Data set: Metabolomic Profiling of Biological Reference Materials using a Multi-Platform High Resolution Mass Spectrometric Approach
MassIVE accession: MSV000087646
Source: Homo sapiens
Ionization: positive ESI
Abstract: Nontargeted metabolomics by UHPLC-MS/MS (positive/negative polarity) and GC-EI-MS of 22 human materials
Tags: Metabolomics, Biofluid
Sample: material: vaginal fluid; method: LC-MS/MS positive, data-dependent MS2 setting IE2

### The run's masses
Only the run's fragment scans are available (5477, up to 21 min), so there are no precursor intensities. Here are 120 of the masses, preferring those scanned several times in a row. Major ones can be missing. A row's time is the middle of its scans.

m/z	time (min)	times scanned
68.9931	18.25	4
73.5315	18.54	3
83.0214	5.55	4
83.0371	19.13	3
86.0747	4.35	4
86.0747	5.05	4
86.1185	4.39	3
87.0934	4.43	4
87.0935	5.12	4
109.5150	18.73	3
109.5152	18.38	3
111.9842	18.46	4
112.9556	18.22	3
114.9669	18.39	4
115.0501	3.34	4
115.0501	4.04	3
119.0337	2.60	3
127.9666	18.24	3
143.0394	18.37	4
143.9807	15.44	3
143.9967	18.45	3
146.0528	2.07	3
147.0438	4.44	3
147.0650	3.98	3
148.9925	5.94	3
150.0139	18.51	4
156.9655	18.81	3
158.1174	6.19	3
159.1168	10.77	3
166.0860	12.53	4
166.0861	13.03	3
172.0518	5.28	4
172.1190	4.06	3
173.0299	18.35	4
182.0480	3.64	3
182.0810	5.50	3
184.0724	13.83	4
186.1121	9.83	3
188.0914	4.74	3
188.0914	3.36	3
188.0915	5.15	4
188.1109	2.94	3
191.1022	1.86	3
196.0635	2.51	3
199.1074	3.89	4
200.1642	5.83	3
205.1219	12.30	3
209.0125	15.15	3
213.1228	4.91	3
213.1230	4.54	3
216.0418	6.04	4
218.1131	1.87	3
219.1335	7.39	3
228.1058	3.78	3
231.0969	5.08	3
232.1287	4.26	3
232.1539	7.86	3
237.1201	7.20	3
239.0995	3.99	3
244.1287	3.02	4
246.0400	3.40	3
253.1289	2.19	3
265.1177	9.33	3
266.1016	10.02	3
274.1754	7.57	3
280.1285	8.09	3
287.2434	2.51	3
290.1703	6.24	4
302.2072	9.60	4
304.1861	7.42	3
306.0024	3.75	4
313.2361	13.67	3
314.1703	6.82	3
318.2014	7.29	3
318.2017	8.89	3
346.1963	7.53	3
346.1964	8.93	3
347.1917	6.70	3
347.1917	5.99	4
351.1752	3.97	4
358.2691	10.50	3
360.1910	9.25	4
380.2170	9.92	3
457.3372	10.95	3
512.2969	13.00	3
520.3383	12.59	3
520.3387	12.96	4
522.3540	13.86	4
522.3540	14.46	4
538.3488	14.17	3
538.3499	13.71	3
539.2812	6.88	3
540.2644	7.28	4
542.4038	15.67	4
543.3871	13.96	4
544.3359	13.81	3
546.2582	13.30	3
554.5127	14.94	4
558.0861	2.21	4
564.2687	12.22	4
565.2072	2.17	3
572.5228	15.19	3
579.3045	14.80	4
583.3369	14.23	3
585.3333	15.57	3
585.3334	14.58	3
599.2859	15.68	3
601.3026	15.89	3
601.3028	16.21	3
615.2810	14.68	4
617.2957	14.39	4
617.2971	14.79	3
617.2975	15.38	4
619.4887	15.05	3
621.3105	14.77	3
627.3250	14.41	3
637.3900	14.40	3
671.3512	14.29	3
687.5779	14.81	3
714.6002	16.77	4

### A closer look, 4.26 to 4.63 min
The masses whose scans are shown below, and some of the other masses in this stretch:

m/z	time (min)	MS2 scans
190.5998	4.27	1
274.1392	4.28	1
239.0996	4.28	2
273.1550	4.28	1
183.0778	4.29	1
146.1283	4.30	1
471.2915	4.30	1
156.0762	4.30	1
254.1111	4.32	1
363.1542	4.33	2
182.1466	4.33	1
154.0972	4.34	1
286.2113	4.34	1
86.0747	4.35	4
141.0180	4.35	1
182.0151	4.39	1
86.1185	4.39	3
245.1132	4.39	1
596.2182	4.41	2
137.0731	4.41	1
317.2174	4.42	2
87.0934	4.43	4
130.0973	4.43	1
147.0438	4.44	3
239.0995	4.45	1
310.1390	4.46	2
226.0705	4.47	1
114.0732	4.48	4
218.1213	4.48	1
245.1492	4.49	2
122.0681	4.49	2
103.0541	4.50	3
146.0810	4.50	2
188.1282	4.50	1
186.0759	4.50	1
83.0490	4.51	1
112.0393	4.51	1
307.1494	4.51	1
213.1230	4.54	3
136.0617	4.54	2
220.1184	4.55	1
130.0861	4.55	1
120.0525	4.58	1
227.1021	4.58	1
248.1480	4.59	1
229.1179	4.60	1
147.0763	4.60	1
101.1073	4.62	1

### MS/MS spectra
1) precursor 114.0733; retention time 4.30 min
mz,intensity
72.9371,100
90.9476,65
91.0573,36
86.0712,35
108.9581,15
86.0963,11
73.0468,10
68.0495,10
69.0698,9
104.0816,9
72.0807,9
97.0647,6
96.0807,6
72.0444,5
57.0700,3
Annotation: No confident formula. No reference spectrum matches.

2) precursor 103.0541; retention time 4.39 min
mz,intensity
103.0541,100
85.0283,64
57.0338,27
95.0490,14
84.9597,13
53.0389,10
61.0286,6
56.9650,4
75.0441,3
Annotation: The ion is C8H7+. This ion alone may not settle the call.

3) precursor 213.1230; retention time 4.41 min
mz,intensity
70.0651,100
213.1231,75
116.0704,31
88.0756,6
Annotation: Tentatively Pro-Pro, O=C(O)C1CCCN1C(=O)C1CCCN1 or a related isomer (C10H16N2O3, [M+H]+). (p = 0.61).
Peak formulas, by exact mass: m/z 70.0651 C4H8N+ | m/z 88.0756 C4H10NO+ | m/z 116.0704 C5H10NO2+ loss of C5H7NO | m/z 213.1231 C10H17N2O3+ precursor

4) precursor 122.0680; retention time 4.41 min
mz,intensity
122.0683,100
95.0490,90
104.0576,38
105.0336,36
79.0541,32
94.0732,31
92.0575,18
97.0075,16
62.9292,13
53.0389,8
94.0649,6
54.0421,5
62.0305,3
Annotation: Mass differences fit H2O to 104.0576, CO to 94.0732, CH2O to 92.0575. Fragments with one fitting formula: 53.0389 C4H5+. No confident formula. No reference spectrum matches.

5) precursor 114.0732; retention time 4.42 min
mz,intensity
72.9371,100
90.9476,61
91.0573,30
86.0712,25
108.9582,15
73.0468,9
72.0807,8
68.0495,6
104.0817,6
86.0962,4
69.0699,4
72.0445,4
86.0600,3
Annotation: No confident formula. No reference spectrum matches.

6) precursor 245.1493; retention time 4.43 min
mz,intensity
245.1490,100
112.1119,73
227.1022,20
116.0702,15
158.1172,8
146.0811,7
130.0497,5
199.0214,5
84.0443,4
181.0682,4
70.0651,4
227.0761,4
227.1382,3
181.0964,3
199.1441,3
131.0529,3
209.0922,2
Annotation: Likely formula C11H20N2O4 ([M+H]+, ion C11H21N2O4+). (p = 0.88). Likely class: Carboxylic acids and derivatives.
Chance of each structure for C11H20N2O4 [M+H]+: 2-(azocane-2-carbonylamino)-3-hydroxypropanoic acid, O=C(O)C(CO)NC(=O)C1CCCCCCN1 (14%) | not listed (86%)
Peak formulas, by exact mass: m/z 70.0651 C4H8N+ | m/z 84.0443 C4H6NO+ | m/z 112.1119 C7H14N+ | m/z 116.0702 C5H10NO2+ | m/z 130.0497 C5H8NO3+ | m/z 146.0811 C6H12NO3+ loss of C5H9NO | m/z 158.1172 C8H16NO2+ loss of C3H5NO2 | m/z 181.0964 C9H13N2O2+ | m/z 199.1441 C10H19N2O2+ loss of CH2O2 | m/z 227.1382 C11H19N2O3+ loss of H2O | m/z 245.1490 C11H21N2O4+ precursor

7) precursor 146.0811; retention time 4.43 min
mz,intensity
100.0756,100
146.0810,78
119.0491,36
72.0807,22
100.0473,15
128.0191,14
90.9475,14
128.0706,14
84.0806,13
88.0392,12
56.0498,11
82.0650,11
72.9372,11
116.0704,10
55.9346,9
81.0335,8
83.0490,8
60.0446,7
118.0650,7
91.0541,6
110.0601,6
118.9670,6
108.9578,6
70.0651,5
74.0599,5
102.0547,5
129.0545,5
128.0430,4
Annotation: Likely formula C6H11NO3 ([M+H]+, ion C6H12NO3+). (p = 0.80).
Peak formulas, by exact mass: m/z 56.0498 C3H6N+ loss of C3H6O3 | m/z 60.0446 C2H6NO+ loss of C4H6O2 | m/z 70.0651 C4H8N+ loss of C2H4O3 | m/z 72.0807 C4H10N+ loss of C2H2O3 | m/z 74.0599 C3H8NO+ loss of C3H4O2 | m/z 81.0335 C5H5O+ | m/z 82.0650 C5H8N+ loss of CH2O2 + H2O | m/z 83.0490 C5H7O+ loss of CH5NO2 | m/z 84.0806 C5H10N+ loss of CH2O3 | m/z 88.0392 C3H6NO2+ loss of C3H6O | m/z 100.0756 C5H10NO+ loss of CH2O2 | m/z 110.0601 C6H8NO+ loss of 2 H2O | m/z 116.0704 C5H10NO2+ loss of CH2O | m/z 128.0706 C6H10NO2+ loss of H2O | m/z 129.0545 C6H9O3+ loss of NH3 | m/z 146.0810 C6H12NO3+ precursor

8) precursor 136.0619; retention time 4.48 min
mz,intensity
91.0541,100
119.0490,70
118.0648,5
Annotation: The ion is C5H6N5+. Some main peaks are unassigned, so the spectrum may be mixed.

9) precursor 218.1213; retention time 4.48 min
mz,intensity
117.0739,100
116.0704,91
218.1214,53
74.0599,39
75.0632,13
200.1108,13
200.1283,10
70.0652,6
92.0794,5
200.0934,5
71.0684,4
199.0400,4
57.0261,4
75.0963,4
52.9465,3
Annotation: The ion is C9H17N2O4+. What was isolated is the M+1 isotope of that ion. (p = 0.98)

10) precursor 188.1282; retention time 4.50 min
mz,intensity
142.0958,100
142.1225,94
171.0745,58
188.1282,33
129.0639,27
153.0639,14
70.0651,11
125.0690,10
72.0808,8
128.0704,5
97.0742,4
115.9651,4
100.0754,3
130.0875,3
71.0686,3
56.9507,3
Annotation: Ion formula probably C9H18NO3+. A better scan would help confirm this. Some main peaks are unassigned, so the spectrum may be mixed.

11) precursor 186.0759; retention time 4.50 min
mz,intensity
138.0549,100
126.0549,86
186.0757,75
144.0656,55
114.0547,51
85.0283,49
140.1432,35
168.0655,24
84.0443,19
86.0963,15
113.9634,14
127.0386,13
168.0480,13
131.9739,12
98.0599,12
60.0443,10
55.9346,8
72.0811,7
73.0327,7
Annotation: The ion is C8H12NO4+. (p = 1.00).
Peak formulas, by exact mass: m/z 60.0443 C2H6NO+ | m/z 72.0811 C4H10N+ | m/z 84.0443 C4H6NO+ | m/z 85.0283 C4H5O2+ | m/z 86.0963 C5H12N+ loss of C3O4 | m/z 98.0599 C5H8NO+ loss of C3H4O3 | m/z 114.0547 C5H8NO2+ loss of C3H4O2 | m/z 126.0549 C6H8NO2+ loss of C2H4O2 | m/z 127.0386 C6H7O3+ loss of C2H5NO | m/z 138.0549 C7H8NO2+ loss of CH4O2 | m/z 144.0656 C6H10NO3+ loss of C2H2O | m/z 168.0655 C8H10NO3+ loss of H2O | m/z 186.0757 C8H12NO4+ precursor

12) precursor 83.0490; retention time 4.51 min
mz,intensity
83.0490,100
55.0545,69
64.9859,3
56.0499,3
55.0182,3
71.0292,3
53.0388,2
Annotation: The ion is C5H7O+. (p = 1.00).
Peak formulas, by exact mass: m/z 55.0182 C3H3O+ loss of C2H4 | m/z 55.0545 C4H7+ loss of CO | m/z 83.0490 C5H7O+ precursor

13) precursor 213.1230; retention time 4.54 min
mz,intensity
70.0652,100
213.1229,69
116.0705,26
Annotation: Tentatively Pro-Pro, O=C(O)C1CCCN1C(=O)C1CCCN1 or a related isomer (C10H16N2O3, [M+H]+). (p = 0.61). Likely class: Carboxylic acids and derivatives.
Peak formulas, by exact mass: m/z 70.0652 C4H8N+ | m/z 116.0705 C5H10NO2+ loss of C5H7NO | m/z 213.1229 C10H17N2O3+ precursor

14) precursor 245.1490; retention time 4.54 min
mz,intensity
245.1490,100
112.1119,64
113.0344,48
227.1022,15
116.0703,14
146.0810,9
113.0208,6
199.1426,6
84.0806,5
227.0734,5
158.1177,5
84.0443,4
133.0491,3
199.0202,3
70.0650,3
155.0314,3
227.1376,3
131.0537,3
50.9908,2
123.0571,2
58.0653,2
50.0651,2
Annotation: Likely formula C11H20N2O4 ([M+H]+, ion C11H21N2O4+). (p = 0.88).
Chance of each structure for C11H20N2O4 [M+H]+: 2-(azocane-2-carbonylamino)-3-hydroxypropanoic acid, O=C(O)C(CO)NC(=O)C1CCCCCCN1 (14%) | not listed (86%)
Peak formulas, by exact mass: m/z 70.0650 C4H8N+ | m/z 84.0443 C4H6NO+ | m/z 84.0806 C5H10N+ | m/z 112.1119 C7H14N+ | m/z 113.0344 C4H5N2O2+ | m/z 116.0703 C5H10NO2+ | m/z 133.0491 C5H9O4+ | m/z 146.0810 C6H12NO3+ loss of C5H9NO | m/z 158.1177 C8H16NO2+ loss of C3H5NO2 | m/z 245.1490 C11H21N2O4+ precursor

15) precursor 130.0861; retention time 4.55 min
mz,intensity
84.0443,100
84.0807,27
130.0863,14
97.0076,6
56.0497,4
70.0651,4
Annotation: The ion is C6H12NO2+. (p = 1.00).
Peak formulas, by exact mass: m/z 56.0497 C3H6N+ loss of C3H6O2 | m/z 84.0443 C4H6NO+ loss of C2H6O | m/z 84.0807 C5H10N+ loss of CH2O2 | m/z 130.0863 C6H12NO2+ precursor

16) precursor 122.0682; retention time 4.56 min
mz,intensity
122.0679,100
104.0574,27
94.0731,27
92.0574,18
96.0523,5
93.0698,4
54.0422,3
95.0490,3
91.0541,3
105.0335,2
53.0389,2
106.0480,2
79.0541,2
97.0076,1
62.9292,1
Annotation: Ion formula probably C8H9O+. What was isolated is the M+1 isotope of that ion.

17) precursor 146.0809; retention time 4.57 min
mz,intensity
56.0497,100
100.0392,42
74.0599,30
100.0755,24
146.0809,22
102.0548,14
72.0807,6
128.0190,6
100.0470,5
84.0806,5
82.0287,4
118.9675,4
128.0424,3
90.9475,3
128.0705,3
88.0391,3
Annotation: The ion is C6H12NO3+. (p = 0.99).
Peak formulas, by exact mass: m/z 56.0497 C3H6N+ loss of C3H6O3 | m/z 72.0807 C4H10N+ loss of C2H2O3 | m/z 74.0599 C3H8NO+ loss of C3H4O2 | m/z 82.0287 C4H4NO+ | m/z 84.0806 C5H10N+ loss of CH2O3 | m/z 100.0392 C4H6NO2+ loss of C2H6O | m/z 100.0755 C5H10NO+ loss of CH2O2 | m/z 102.0548 C4H8NO2+ loss of C2H4O | m/z 146.0809 C6H12NO3+ precursor

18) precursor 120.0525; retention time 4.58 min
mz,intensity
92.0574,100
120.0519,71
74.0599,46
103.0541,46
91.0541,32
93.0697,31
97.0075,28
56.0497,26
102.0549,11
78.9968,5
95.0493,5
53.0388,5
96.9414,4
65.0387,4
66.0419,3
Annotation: Mass differences fit CO to 92.0574. Fragments with one fitting formula: 74.0599 C3H8NO+, 56.0497 C3H6N+. No confident formula. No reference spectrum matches.

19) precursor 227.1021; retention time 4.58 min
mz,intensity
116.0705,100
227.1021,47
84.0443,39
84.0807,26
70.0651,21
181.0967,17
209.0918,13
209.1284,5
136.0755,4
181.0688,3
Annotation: Putatively PyroGlu-Pro (C10H14N2O4, [M+H]+): C1(=O)CCC(C(=O)N2CCCC2C(=O)O)N1.
Peak formulas, by exact mass: m/z 70.0651 C4H8N+ pyrrolinium (proline/pyrrolidine immonium) | m/z 84.0443 C4H6NO+ (piece *C1CCC(=O)N1) | m/z 84.0807 C5H10N+ | m/z 116.0705 C5H10NO2+ | m/z 181.0967 C9H13N2O2+ loss of CH2O2 | m/z 209.0918 C10H13N2O3+ loss of H2O | m/z 227.1021 C10H15N2O4+ precursor

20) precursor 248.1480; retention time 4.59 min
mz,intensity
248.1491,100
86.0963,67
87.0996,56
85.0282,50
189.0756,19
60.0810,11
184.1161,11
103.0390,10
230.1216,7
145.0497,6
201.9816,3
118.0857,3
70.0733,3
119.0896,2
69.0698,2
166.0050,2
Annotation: Fragments are those of a acylcarnitine. Mass fits CAR 4:0;O, C11H21NO5, as [M+H]+.
Peak formulas, by exact mass: m/z 60.0810 C3H10N+ | m/z 85.0282 C4H5O2+ | m/z 86.0963 C5H12N+ | m/z 103.0390 C4H7O3+ | m/z 118.0857 C5H12NO2+ | m/z 145.0497 C6H9O4+ | m/z 189.0756 C8H13O5+ loss of C3H9N | m/z 248.1491 C11H22NO5+ precursor

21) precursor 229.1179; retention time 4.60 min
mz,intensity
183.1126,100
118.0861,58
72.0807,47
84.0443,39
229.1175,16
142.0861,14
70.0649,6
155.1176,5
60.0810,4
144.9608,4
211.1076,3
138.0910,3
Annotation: The ion is C10H17N2O4+. (p = 1.00).
Peak formulas, by exact mass: m/z 60.0810 C3H10N+ | m/z 70.0649 C4H8N+ | m/z 72.0807 C4H10N+ | m/z 84.0443 C4H6NO+ | m/z 118.0861 C5H12NO2+ | m/z 142.0861 C7H12NO2+ loss of C3H5NO2 | m/z 155.1176 C8H15N2O+ loss of C2H2O3 | m/z 183.1126 C9H15N2O2+ loss of CH2O2 | m/z 229.1175 C10H17N2O4+ precursor

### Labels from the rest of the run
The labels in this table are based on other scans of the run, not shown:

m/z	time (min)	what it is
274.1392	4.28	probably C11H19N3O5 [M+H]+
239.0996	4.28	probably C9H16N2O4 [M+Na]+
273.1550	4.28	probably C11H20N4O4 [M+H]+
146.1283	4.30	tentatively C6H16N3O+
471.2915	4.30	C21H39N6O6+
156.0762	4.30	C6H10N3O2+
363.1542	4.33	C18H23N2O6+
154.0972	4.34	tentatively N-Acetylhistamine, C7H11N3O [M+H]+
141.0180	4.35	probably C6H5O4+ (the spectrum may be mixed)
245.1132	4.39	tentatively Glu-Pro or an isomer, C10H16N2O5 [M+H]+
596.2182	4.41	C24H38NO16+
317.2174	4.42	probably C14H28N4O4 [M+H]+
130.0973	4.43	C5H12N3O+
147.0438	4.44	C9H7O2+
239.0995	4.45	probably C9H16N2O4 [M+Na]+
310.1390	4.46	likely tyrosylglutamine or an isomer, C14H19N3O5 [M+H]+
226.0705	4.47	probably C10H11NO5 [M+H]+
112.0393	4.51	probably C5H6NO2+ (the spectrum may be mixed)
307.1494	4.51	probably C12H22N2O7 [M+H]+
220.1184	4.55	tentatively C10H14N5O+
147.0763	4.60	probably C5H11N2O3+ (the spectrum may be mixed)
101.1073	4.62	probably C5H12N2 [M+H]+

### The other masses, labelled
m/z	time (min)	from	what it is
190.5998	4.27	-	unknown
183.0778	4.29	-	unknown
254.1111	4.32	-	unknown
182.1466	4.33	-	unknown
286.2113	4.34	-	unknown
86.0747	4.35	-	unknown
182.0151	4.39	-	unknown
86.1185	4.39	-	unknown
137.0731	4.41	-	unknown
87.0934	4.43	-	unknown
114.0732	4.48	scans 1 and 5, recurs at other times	unknown (perhaps background, or a peak's tail)
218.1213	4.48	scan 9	perhaps an isotope peak of C9H17N2O4+
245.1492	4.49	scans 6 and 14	probably C11H20N2O4 [M+H]+
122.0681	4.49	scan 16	perhaps an isotope peak of C8H9O+
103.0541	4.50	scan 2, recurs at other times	probably C8H7+ (perhaps background, or a peak's tail)
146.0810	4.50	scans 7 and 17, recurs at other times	probably C6H11NO3 [M+H]+ (perhaps background, or a peak's tail)
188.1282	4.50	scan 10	tentatively C9H18NO3+ (the spectrum may be mixed)
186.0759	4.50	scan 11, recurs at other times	C8H12NO4+ (perhaps background, or a peak's tail)
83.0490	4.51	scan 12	C5H7O+
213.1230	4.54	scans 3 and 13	tentatively Pro-Pro or an isomer, C10H16N2O3 [M+H]+
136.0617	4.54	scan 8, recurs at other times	probably C5H6N5+ (the spectrum may be mixed) (perhaps background, or a peak's tail)
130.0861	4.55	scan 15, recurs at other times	C6H12NO2+ (perhaps background, or a peak's tail)
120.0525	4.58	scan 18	unknown
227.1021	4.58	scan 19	putatively PyroGlu-Pro, C10H14N2O4 [M+H]+
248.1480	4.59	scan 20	CAR 4:0;O, C11H21NO5 [M+H]+
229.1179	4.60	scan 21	C10H17N2O4+